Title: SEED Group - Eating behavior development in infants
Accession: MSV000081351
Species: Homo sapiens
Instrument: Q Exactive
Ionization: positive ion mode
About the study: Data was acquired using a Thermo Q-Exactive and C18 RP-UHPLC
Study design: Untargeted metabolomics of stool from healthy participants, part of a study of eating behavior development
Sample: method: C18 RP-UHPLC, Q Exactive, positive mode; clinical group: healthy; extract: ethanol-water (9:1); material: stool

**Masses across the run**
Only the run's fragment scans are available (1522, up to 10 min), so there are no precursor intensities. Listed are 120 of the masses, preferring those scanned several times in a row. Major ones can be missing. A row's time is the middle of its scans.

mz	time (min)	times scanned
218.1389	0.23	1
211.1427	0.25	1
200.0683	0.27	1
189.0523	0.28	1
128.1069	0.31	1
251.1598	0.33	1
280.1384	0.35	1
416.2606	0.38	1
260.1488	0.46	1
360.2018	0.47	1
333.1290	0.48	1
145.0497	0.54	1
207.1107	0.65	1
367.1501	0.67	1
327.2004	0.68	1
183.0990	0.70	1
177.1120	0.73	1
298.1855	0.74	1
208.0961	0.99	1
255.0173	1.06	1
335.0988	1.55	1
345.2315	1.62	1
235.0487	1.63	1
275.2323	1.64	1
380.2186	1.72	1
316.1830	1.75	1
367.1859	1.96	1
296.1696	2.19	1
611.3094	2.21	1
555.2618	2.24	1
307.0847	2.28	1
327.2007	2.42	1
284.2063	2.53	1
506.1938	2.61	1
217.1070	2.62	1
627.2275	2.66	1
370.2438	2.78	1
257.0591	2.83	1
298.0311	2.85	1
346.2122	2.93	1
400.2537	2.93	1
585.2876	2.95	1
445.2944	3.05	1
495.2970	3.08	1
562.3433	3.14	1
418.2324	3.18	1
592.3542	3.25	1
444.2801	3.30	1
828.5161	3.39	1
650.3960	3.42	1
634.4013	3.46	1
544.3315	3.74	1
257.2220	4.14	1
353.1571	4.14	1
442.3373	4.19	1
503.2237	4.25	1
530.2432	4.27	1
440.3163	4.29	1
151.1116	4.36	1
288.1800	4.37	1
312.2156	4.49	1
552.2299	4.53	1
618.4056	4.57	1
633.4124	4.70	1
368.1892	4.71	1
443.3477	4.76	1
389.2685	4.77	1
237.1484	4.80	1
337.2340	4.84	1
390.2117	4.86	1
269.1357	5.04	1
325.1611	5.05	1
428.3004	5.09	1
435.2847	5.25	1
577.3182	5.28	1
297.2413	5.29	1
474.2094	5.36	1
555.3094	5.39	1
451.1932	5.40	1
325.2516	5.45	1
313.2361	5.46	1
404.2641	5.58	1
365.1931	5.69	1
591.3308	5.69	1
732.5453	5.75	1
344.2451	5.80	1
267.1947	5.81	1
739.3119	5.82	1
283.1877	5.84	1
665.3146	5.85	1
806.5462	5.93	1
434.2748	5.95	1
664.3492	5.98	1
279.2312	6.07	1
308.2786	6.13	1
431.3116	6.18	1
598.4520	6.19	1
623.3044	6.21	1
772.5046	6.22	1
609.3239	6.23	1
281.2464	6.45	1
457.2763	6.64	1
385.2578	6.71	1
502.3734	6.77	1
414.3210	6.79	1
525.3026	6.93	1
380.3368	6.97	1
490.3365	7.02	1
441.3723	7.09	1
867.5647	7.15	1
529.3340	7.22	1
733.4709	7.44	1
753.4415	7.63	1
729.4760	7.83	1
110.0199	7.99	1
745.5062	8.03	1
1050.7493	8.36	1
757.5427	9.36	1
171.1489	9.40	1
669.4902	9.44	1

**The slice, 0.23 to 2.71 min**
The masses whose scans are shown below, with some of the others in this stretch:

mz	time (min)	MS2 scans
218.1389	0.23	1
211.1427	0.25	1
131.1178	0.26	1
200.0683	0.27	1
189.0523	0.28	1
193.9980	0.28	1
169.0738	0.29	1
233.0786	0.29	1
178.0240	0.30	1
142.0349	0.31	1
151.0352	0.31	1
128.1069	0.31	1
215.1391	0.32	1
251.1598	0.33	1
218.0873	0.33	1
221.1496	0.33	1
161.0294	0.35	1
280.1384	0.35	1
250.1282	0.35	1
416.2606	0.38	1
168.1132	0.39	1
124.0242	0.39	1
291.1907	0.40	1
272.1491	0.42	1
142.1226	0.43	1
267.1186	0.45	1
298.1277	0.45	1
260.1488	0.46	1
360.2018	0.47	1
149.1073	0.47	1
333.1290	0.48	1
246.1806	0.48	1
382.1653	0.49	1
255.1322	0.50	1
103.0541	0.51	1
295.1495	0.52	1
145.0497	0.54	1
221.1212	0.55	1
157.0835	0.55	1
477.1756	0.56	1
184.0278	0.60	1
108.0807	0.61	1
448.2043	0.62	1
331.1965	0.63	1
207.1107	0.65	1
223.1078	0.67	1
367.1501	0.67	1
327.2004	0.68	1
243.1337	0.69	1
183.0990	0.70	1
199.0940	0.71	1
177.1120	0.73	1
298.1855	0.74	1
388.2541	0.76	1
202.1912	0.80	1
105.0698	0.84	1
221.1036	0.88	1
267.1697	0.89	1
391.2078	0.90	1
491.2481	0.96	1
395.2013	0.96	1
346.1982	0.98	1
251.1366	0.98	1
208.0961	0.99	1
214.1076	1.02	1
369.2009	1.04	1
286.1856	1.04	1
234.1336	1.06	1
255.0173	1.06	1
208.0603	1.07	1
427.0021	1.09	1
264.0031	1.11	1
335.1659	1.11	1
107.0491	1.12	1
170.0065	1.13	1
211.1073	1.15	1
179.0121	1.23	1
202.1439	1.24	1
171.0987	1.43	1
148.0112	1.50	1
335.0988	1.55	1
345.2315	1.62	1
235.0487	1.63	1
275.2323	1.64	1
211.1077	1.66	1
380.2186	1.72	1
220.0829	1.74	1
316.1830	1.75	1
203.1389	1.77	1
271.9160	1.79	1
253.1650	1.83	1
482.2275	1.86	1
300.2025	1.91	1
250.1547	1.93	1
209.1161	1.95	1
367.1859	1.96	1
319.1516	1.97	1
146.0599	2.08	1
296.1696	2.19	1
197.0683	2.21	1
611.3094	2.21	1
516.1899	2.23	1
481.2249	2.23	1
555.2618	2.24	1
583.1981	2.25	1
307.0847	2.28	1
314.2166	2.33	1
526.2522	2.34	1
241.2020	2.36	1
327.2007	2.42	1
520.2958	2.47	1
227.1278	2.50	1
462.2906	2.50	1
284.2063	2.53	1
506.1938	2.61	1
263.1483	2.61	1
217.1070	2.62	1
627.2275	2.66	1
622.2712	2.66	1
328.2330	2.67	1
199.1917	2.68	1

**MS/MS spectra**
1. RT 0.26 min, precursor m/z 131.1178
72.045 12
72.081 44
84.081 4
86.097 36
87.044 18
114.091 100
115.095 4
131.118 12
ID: Neutral formula C6H14N2O ([M+H]+); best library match N-acetylputrescine, SMILES O=C(C)NCCCCN.
Peaks:
m/z 131.118 precursor
m/z 114.091 C6H12NO+ (loss of NH3)
m/z 86.097 C5H12N+ (loss of CH3NO)
m/z 84.081 C5H10N+ (loss of CH5NO)
m/z 72.081 C4H10N+ (piece *CCCCN)
m/z 72.045 C3H6NO+ (loss of C3H9N)

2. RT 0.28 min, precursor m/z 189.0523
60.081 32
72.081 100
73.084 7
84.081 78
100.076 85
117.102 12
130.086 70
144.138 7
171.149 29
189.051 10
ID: Low-mass fragments fit 100.076 C5H10NO+, 84.081 C5H10N+, 72.081 C4H10N+, 60.081 C3H10N+.

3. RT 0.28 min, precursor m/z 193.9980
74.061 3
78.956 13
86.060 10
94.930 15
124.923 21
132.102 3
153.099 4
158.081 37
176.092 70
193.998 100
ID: Unknown.

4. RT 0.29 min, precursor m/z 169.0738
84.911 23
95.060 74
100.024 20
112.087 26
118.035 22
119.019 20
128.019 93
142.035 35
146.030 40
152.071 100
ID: Elutes with scan 1, and the two masses fit one molecule, C6H14N2O, as [M+H]+ there and [M+K]+ here. So this ion is probably C6H14KN2O+.

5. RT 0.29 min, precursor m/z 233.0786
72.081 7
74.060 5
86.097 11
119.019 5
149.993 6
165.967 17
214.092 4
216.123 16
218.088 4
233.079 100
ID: Low-mass fragments fit 86.097 C5H12N+, 74.060 C3H8NO+, 72.081 C4H10N+.

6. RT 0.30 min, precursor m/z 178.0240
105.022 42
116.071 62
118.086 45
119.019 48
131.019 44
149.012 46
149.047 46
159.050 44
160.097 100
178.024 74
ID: Unassigned.

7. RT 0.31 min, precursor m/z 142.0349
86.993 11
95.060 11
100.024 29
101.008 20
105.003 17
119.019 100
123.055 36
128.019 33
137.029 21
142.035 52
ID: Precursor loses C2H2O to 100.024.

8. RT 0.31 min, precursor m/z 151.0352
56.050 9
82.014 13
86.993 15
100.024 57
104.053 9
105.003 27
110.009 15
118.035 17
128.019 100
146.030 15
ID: Probably not a sample metabolite as such: magnesium adduct ion, MgC5H7N2O2+. (p = 0.79)

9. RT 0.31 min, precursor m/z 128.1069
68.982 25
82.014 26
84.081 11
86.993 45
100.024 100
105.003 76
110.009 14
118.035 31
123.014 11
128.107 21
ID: Ion formula C7H14NO+; adduct and structure open. Much of the strong signal is not assigned to this ion.

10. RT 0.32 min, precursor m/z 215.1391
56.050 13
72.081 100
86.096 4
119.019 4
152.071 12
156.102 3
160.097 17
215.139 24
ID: Likely formula C10H18N2O3 ([M+H]+, ion C10H19N2O3+). (p = 0.93).
Peaks:
m/z 215.139 precursor
m/z 160.097 C7H14NO3+ (loss of C3H5N)
m/z 152.071 C8H10NO2+
m/z 72.081 C4H10N+
m/z 56.050 C3H6N+
Possible structures for C10H18N2O3 [M+H]+ (probability):
0.11 CC(C(=O)N1CCCC1C(=O)O)N(C)C
0.89 something else

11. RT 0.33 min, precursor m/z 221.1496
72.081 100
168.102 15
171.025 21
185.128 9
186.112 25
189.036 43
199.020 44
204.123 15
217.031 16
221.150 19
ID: Likely formula C9H20N2O4 ([M+H]+, ion C9H21N2O4+). (p = 0.98).
Peaks:
m/z 221.150 precursor
m/z 204.123 C9H18NO4+ (loss of NH3)
m/z 186.112 C9H16NO3+ (loss of H2O + NH3)
m/z 185.128 C9H17N2O2+ (loss of 2 H2O)
m/z 168.102 C9H14NO2+ (loss of 2 H2O + NH3)
m/z 72.081 C4H10N+
Possible structures for C9H20N2O4 [M+H]+ (probability):
0.12 NCCCCNCC(=O)C(O)C(O)CO (in silico)
0.88 something else

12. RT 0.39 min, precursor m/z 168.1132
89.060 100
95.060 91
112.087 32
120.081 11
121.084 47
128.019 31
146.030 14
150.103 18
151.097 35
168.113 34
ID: Likely formula C8H13N3O ([M+H]+, ion C8H14N3O+).

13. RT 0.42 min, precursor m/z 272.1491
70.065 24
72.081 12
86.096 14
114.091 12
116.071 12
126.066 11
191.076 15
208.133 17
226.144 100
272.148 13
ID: Likely formula C13H21NO5 ([M+H]+, ion C13H22NO5+). (p = 0.79).
Peaks:
m/z 272.148 precursor
m/z 226.144 C12H20NO3+ (loss of CH2O2)
m/z 208.133 C12H18NO2+ (loss of CH2O2 + H2O)
m/z 116.071 C5H10NO2+
m/z 114.091 C6H12NO+
m/z 86.096 C5H12N+
m/z 72.081 C4H10N+
m/z 70.065 C4H8N+

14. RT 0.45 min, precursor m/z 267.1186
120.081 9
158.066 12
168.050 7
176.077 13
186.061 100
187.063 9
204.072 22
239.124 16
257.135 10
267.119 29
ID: Precursor loses CO to 239.124.

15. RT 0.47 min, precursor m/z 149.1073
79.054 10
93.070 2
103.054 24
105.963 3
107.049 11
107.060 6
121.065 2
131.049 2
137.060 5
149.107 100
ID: Likely formula C9H12N2 ([M+H]+, ion C9H13N2+). (p = 0.93).
Peaks:
m/z 149.107 precursor
m/z 107.060 C6H7N2+ (loss of C3H6)
m/z 103.054 C8H7+ (loss of CH6N2)
m/z 93.070 C7H9+ (loss of C2H4N2)
m/z 79.054 C6H7+ (loss of C3H6N2)

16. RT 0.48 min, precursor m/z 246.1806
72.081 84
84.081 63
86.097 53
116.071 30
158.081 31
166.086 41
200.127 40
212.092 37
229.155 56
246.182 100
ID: Likely formula C11H23N3O3 ([M+H]+, ion C11H24N3O3+). (p = 0.96).
Peaks:
m/z 246.182 precursor
m/z 229.155 C11H21N2O3+ (loss of NH3)
m/z 200.127 C10H18NO3+ (loss of CH6N2)
m/z 158.081 C7H12NO3+ (loss of C4H12N2)
m/z 116.071 C5H10NO2+
m/z 86.097 C5H12N+
m/z 84.081 C5H10N+
m/z 72.081 C4H10N+
Possible structures for C11H23N3O3 [M+H]+ (probability):
0.33 N8-succinylspermidine, NCCCNCCCCNC(=O)CCC(=O)O
0.67 something else

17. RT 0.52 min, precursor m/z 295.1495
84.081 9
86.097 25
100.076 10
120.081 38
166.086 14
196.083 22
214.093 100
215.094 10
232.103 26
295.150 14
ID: Best ion formula, uncertain: C11H23N2O7+. The call may need more than this one scan. (p = 0.69).
Peaks:
m/z 295.150 precursor
m/z 214.093 C6H16NO7+ (loss of C5H7N)
m/z 196.083 C6H14NO6+ (loss of C5H9NO)
m/z 166.086 C9H12NO2+
m/z 120.081 C8H10N+
m/z 100.076 C5H10NO+
m/z 86.097 C5H12N+
m/z 84.081 C5H10N+

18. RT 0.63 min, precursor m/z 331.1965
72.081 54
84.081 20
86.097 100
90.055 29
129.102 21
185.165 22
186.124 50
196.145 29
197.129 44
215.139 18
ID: Likely formula C14H26N4O5 ([M+H]+, ion C14H27N4O5+). (p = 0.93).
Peaks:
m/z 215.139 C10H19N2O3+
m/z 197.129 C10H17N2O2+
m/z 196.145 C10H18N3O+
m/z 186.124 C8H16N3O2+
m/z 185.165 C10H21N2O+
m/z 129.102 C6H13N2O+
m/z 90.055 C3H8NO2+
m/z 86.097 C5H12N+
m/z 84.081 C5H10N+
m/z 72.081 C4H10N+

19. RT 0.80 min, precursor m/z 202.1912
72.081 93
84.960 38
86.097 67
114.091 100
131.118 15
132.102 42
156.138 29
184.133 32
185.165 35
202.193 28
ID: Likely formula C10H23N3O ([M+H]+, ion C10H24N3O+). (p = 0.96).
Peaks:
m/z 202.193 precursor
m/z 185.165 C10H21N2O+ (loss of NH3)
m/z 156.138 C9H18NO+ (loss of CH6N2)
m/z 131.118 C6H15N2O+ (loss of C4H9N)
m/z 114.091 C6H12NO+ (loss of C4H12N2)
m/z 86.097 C5H12N+
m/z 72.081 C4H10N+
Possible structures for C10H23N3O [M+H]+ (probability):
0.11 N-[4-(4-aminobutylamino)butyl]acetamide, CC(=O)NCCCCNCCCCN
0.03 N-[3-(4-aminobutylamino)propyl]propanamide, CCC(=O)NCCCNCCCCN (in silico)
0.86 something else

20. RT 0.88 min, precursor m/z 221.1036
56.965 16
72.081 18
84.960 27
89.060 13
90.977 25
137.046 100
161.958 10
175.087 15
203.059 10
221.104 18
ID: Likely formula C10H12N4O2 ([M+H]+, ion C10H13N4O2+). A better scan would help confirm this. (p = 0.86).
Peaks:
m/z 221.104 precursor
m/z 137.046 C5H5N4O+ (loss of C5H8O)
m/z 72.081 C4H10N+

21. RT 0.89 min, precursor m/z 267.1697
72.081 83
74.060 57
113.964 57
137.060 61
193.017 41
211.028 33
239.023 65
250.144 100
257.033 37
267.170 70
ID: Likely formula C14H22N2O3 ([M+H]+, ion C14H23N2O3+). (p = 0.99).
Peaks:
m/z 267.170 precursor
m/z 250.144 C14H20NO3+ (loss of NH3)
m/z 137.060 C8H9O2+
m/z 74.060 C3H8NO+
m/z 72.081 C4H10N+
Possible structures for C14H22N2O3 [M+H]+ (probability):
0.46 COc1cc(CCC(=O)NCCCCN)ccc1O
0.04 COc1ccc(CCC(=O)NCCCCN)cc1O (in silico)
0.50 something else

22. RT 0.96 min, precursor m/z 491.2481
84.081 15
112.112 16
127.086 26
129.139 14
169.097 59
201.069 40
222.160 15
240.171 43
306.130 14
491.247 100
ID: Low-mass fragments fit 169.097 C8H13N2O2+, 129.139 C7H17N2+, 112.112 C7H14N+, 84.081 C5H10N+.

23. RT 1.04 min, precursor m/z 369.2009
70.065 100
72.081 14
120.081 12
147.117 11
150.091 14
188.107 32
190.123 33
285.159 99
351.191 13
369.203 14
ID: Likely formula C18H28N2O6 ([M+H]+, ion C18H29N2O6+). (p = 0.76).
Peaks:
m/z 369.203 precursor
m/z 351.191 C18H27N2O5+ (loss of H2O)
m/z 285.159 C17H21N2O2+
m/z 190.123 C12H16NO+
m/z 188.107 C12H14NO+
m/z 150.091 C9H12NO+
m/z 147.117 C11H15+
m/z 120.081 C8H10N+
m/z 72.081 C4H10N+
m/z 70.065 C4H8N+

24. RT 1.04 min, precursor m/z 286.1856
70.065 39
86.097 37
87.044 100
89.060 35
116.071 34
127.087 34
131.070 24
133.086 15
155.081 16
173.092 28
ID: Ion formula C11H28NO7+; adduct and structure open. (p = 0.93).
Peaks:
m/z 131.070 C6H11O3+
m/z 89.060 C4H9O2+
m/z 87.044 C4H7O2+

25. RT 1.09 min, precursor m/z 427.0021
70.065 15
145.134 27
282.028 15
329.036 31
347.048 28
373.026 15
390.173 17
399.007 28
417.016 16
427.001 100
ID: Precursor loses CO to 399.007. Low-mass fragments fit 145.134 C7H17N2O+, 70.065 C4H8N+.

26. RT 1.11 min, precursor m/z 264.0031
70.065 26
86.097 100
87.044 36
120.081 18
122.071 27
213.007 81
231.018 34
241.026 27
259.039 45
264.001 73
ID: Low-mass fragments fit 87.044 C4H7O2+.

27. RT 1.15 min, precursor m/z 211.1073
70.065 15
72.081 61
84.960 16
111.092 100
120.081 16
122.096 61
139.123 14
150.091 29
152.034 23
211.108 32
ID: Likely formula C10H14N2O3 ([M+H]+, ion C10H15N2O3+). (p = 0.80).
Peaks:
m/z 211.108 precursor
m/z 152.034 C7H6NO3+ (loss of C3H9N)
m/z 150.091 C9H12NO+ (loss of CH3NO2)
m/z 139.123 C8H15N2+ (loss of C2O3)
m/z 122.096 C8H12N+ (loss of C2H3NO3)
m/z 120.081 C8H10N+ (loss of C2H5NO3)
m/z 111.092 C6H11N2+
m/z 72.081 C4H10N+
m/z 70.065 C4H8N+

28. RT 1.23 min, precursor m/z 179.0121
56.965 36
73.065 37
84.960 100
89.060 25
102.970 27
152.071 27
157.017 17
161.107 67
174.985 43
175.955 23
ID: Unassigned.

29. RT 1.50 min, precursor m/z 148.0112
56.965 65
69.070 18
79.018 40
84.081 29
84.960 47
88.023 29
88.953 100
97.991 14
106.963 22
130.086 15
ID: Unknown.

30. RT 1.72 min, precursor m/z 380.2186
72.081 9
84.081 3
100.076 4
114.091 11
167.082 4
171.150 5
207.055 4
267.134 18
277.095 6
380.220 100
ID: Low-mass fragments fit 171.150 C9H19N2O+, 100.076 C5H10NO+, 84.081 C5H10N+, 72.081 C4H10N+.

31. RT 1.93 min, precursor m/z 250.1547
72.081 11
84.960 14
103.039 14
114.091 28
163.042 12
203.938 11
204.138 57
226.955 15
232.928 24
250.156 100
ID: Low-mass fragments fit 72.081 C4H10N+.

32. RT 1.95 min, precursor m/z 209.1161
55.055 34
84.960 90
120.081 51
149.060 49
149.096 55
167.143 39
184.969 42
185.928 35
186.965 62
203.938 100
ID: Precursor loses C2H4O2 to 149.096. Low-mass fragments fit 149.096 C10H13O+, 55.055 C4H7+.

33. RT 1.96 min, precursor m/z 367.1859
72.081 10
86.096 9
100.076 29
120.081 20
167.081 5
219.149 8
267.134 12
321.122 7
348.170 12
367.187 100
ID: Best ion formula, uncertain: C18H27N2O6+. (p = 0.57).
Peaks:
m/z 367.187 precursor
m/z 321.122 C16H19NO6+•
m/z 267.134 C13H19N2O4+
m/z 219.149 C13H19N2O+
m/z 167.081 C8H11N2O2+
m/z 120.081 C8H10N+
m/z 100.076 C5H10NO+
m/z 86.096 C5H12N+
m/z 72.081 C4H10N+

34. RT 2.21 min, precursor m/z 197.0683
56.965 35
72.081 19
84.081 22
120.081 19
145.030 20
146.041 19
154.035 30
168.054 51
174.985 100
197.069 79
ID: Ion formula C10H10N2NaO+; adduct and structure open. This ion alone may not settle the call. Much of the strong signal is not assigned to this ion.

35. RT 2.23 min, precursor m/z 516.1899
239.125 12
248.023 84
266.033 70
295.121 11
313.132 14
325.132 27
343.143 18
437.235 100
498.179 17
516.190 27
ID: Precursor loses H2O to 498.179.

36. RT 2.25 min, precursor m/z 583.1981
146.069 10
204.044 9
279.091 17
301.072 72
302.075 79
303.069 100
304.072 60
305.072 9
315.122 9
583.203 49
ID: Formula candidates: C22H35N2O16+ 0.14.

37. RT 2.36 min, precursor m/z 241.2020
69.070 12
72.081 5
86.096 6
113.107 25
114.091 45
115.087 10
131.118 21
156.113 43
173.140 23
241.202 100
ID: Likely formula C12H24N4O ([M+H]+, ion C12H25N4O+). (p = 0.96).
Peaks:
m/z 241.202 precursor
m/z 173.140 C7H17N4O+ (loss of C5H8)
m/z 156.113 C7H14N3O+ (loss of C5H11N)
m/z 131.118 C6H15N2O+
m/z 115.087 C5H11N2O+
m/z 114.091 C6H12NO+
m/z 113.107 C6H13N2+
m/z 86.096 C5H12N+
m/z 72.081 C4H10N+
m/z 69.070 C5H9+
Possible structures for C12H24N4O [M+H]+ (probability):
0.29 CC(=O)NCCCCNC(N)=NCC=C(C)C
0.24 CC(=O)NCCCCN(CC=C(C)C)C(=N)N
0.47 something else

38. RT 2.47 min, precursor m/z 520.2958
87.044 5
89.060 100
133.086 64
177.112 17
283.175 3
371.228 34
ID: Likely formula C21H42O13 ([M+NH4]+, ion C21H46NO13+). (p = 0.93).
Peaks:
m/z 371.228 C16H35O9+
m/z 177.112 C8H17O4+
m/z 89.060 C4H9O2+
m/z 87.044 C4H7O2+
Possible structures for C21H42O13 [M+NH4]+ (probability):
0.10 OCCOCCOCCOCCOCCOCCOCCOCCOC1OCC(O)C(O)C1O (in silico)
0.05 OCCOCCOCCOCCOCCOCCOCCOCCOC1OC(CO)C(O)C1O (in silico)
0.85 something else

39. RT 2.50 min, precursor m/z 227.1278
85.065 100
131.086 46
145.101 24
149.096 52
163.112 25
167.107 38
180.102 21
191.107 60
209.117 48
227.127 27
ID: Precursor loses H2O to 209.117, 2 H2O to 191.107, C2H4O2 to 167.107, CH2O2 + H2O to 163.112. Low-mass fragments fit 163.112 C11H15O+, 149.096 C10H13O+, 85.065 C5H9O+.

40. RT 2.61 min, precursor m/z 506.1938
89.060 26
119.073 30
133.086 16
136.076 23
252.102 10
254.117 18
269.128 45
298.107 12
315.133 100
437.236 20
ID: Likely formula C27H27N3O7 ([M+H]+, ion C27H28N3O7+). (p = 0.96). Likely class: Carboxylic acids and derivatives.
Peaks:
m/z 315.133 C17H19N2O4+
m/z 298.107 C17H16NO4+
m/z 269.128 C16H17N2O2+
m/z 254.117 C16H16NO2+
m/z 252.102 C16H14NO2+
m/z 136.076 C8H10NO+
m/z 119.073 C8H9N+•
Possible structures for C27H27N3O7 [M+H]+ (probability):
0.14 NC1Cc2ccc(O)c(c2)Oc2ccc(cc2)CC(C(=O)O)NC(=O)C(Cc2ccc(O)cc2)NC1=O (in silico)
0.03 NC1Cc2ccc(cc2)Oc2cc(ccc2O)CC(C(=O)O)N=C(O)C(Cc2ccc(O)cc2)N=C1O (in silico)
0.83 something else

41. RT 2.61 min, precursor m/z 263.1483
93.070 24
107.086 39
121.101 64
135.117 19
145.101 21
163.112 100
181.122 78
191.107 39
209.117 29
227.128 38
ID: Likely formula C12H22O6 ([M+H]+, ion C12H23O6+). (p = 0.99).
Peaks:
m/z 227.128 C12H19O4+ (loss of 2 H2O)
m/z 209.117 C12H17O3+ (loss of 3 H2O)
m/z 191.107 C12H15O2+
m/z 181.122 C11H17O2+
m/z 163.112 C11H15O+
m/z 145.101 C11H13+
m/z 135.117 C10H15+
m/z 121.101 C9H13+
m/z 107.086 C8H11+
m/z 93.070 C7H9+

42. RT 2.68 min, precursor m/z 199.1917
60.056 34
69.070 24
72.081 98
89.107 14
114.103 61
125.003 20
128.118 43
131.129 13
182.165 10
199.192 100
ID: Tentatively 1-(4-aminobutyl)-2-(3-methylbut-2-enyl)guanidine, CC(C)=CCNC(=N)NCCCCN (C10H22N4, [M+H]+). (p = 0.52).
Peaks:
m/z 199.192 precursor
m/z 182.165 C10H20N3+ (loss of NH3)
m/z 131.129 C5H15N4+ (loss of C5H8)
m/z 128.118 C6H14N3+ (loss of C4H9N)
m/z 114.103 C5H12N3+ (loss of C5H11N)
m/z 89.107 C4H13N2+
m/z 72.081 C4H10N+
m/z 69.070 C5H9+
Possible structures for C10H22N4 [M+H]+ (probability):
0.52 1-(4-aminobutyl)-2-(3-methylbut-2-enyl)guanidine, CC(C)=CCNC(=N)NCCCCN
0.04 C=CC(C)(C)NC(=N)NCCCCN (in silico)
0.44 something else

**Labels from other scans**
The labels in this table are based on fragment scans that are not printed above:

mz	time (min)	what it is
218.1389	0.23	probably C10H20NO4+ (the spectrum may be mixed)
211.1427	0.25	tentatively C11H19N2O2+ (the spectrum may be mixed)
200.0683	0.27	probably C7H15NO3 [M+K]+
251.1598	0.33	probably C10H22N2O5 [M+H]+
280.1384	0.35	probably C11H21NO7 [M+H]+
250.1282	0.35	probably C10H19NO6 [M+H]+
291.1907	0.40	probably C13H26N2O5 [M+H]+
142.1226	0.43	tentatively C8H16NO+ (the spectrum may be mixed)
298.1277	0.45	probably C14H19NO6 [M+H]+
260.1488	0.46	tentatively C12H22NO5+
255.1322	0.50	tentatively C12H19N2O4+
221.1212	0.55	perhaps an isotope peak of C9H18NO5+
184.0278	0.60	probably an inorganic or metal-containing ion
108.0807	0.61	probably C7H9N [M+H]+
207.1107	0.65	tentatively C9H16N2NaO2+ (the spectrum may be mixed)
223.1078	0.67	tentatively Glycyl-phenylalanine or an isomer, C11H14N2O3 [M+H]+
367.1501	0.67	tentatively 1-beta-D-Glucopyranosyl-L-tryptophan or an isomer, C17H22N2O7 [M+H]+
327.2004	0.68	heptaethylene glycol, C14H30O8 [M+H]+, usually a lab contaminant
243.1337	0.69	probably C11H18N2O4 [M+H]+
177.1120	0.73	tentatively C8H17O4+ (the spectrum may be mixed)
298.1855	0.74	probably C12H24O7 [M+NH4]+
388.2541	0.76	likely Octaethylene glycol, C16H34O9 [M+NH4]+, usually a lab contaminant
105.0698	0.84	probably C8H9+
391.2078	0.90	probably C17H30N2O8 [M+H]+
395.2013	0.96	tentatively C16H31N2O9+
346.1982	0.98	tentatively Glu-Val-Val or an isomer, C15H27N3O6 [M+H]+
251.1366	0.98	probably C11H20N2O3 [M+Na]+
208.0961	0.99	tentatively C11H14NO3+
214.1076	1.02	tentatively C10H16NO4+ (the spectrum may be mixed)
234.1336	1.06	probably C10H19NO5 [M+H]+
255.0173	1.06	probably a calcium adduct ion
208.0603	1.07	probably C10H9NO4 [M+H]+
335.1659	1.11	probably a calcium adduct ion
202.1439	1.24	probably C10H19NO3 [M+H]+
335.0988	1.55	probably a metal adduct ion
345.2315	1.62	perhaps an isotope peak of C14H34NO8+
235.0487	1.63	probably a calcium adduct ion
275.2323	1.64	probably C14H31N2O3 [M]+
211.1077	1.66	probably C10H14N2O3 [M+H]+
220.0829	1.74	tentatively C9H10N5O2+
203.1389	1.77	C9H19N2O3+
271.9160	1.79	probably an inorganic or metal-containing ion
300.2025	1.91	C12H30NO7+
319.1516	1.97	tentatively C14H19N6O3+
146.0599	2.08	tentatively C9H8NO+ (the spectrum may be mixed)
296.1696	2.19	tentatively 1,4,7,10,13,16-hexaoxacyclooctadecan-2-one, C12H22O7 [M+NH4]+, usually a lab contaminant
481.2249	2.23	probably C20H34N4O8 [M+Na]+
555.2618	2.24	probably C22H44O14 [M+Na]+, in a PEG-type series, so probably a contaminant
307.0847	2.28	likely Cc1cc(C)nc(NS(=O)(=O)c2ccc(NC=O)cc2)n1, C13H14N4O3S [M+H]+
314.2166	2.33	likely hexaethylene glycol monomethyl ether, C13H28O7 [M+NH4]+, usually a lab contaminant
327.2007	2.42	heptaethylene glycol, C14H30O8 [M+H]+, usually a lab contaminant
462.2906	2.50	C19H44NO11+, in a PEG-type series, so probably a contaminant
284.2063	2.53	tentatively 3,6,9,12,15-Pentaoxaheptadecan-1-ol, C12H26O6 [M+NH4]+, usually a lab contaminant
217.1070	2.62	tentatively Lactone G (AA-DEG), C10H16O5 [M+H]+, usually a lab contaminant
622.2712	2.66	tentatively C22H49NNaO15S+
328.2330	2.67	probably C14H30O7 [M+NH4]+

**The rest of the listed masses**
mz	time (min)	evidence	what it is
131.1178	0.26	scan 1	putatively N-acetylputrescine, C6H14N2O [M+H]+
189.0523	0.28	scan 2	no label
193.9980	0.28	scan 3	no label
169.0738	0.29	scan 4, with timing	probably [M+K]+ of the molecule that gives 131.1178 (putatively N-acetylputrescine)
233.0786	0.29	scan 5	no label
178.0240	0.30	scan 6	no label
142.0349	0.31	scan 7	no label
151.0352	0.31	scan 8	probably a magnesium adduct ion
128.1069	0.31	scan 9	probably C7H14NO+ (the spectrum may be mixed)
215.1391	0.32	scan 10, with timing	probably [M+H-2H2O]+ of the molecule that gives 251.1598 (C10H22N2O5)
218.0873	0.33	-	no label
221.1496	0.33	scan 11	probably C9H20N2O4 [M+H]+
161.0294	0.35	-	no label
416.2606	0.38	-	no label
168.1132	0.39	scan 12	probably C8H13N3O [M+H]+
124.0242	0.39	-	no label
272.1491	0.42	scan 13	probably C13H21NO5 [M+H]+
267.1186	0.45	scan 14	no label
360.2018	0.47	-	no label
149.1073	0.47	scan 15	probably C9H12N2 [M+H]+
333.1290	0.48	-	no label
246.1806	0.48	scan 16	probably C11H23N3O3 [M+H]+
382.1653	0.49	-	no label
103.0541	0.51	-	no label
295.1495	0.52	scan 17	tentatively C11H23N2O7+
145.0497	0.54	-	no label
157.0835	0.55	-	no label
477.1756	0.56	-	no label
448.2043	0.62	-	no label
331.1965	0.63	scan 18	probably C14H26N4O5 [M+H]+
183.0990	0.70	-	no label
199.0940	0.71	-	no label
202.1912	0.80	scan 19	probably C10H23N3O [M+H]+
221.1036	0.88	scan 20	probably C10H12N4O2 [M+H]+
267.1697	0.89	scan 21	probably C14H22N2O3 [M+H]+
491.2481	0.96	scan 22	no label
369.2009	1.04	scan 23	probably C18H28N2O6 [M+H]+
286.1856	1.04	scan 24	C11H28NO7+
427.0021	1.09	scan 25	no label
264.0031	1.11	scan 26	no label
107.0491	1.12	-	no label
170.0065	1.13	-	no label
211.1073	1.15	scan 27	probably C10H14N2O3 [M+H]+
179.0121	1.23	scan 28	no label
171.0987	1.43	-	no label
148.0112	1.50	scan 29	no label
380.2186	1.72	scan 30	no label
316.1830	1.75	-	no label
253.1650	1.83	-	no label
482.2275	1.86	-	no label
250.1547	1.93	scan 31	no label
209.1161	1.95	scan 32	no label
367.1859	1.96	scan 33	tentatively C18H27N2O6+
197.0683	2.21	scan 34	probably C10H10N2NaO+ (the spectrum may be mixed)
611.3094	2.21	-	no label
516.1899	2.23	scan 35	no label
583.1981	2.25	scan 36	no label
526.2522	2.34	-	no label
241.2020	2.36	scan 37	probably C12H24N4O [M+H]+
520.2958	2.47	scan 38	probably C21H42O13 [M+NH4]+
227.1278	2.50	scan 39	no label
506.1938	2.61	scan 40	probably C27H27N3O7 [M+H]+
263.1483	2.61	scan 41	probably C12H22O6 [M+H]+
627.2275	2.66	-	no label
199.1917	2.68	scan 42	tentatively 1-(4-aminobutyl)-2-(3-methylbut-2-enyl)guanidine, C10H22N4 [M+H]+

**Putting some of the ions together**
- At 0.26 min, 2 masses probably come from one molecule, putatively N-acetylputrescine (C6H14N2O): 131.1178 [M+H]+ and 169.0738 [M+K]+.
- At 0.33 min, 2 masses probably come from one molecule, C10H22N2O5: 251.1598 [M+H]+ and 215.1391 [M+H-2H2O]+.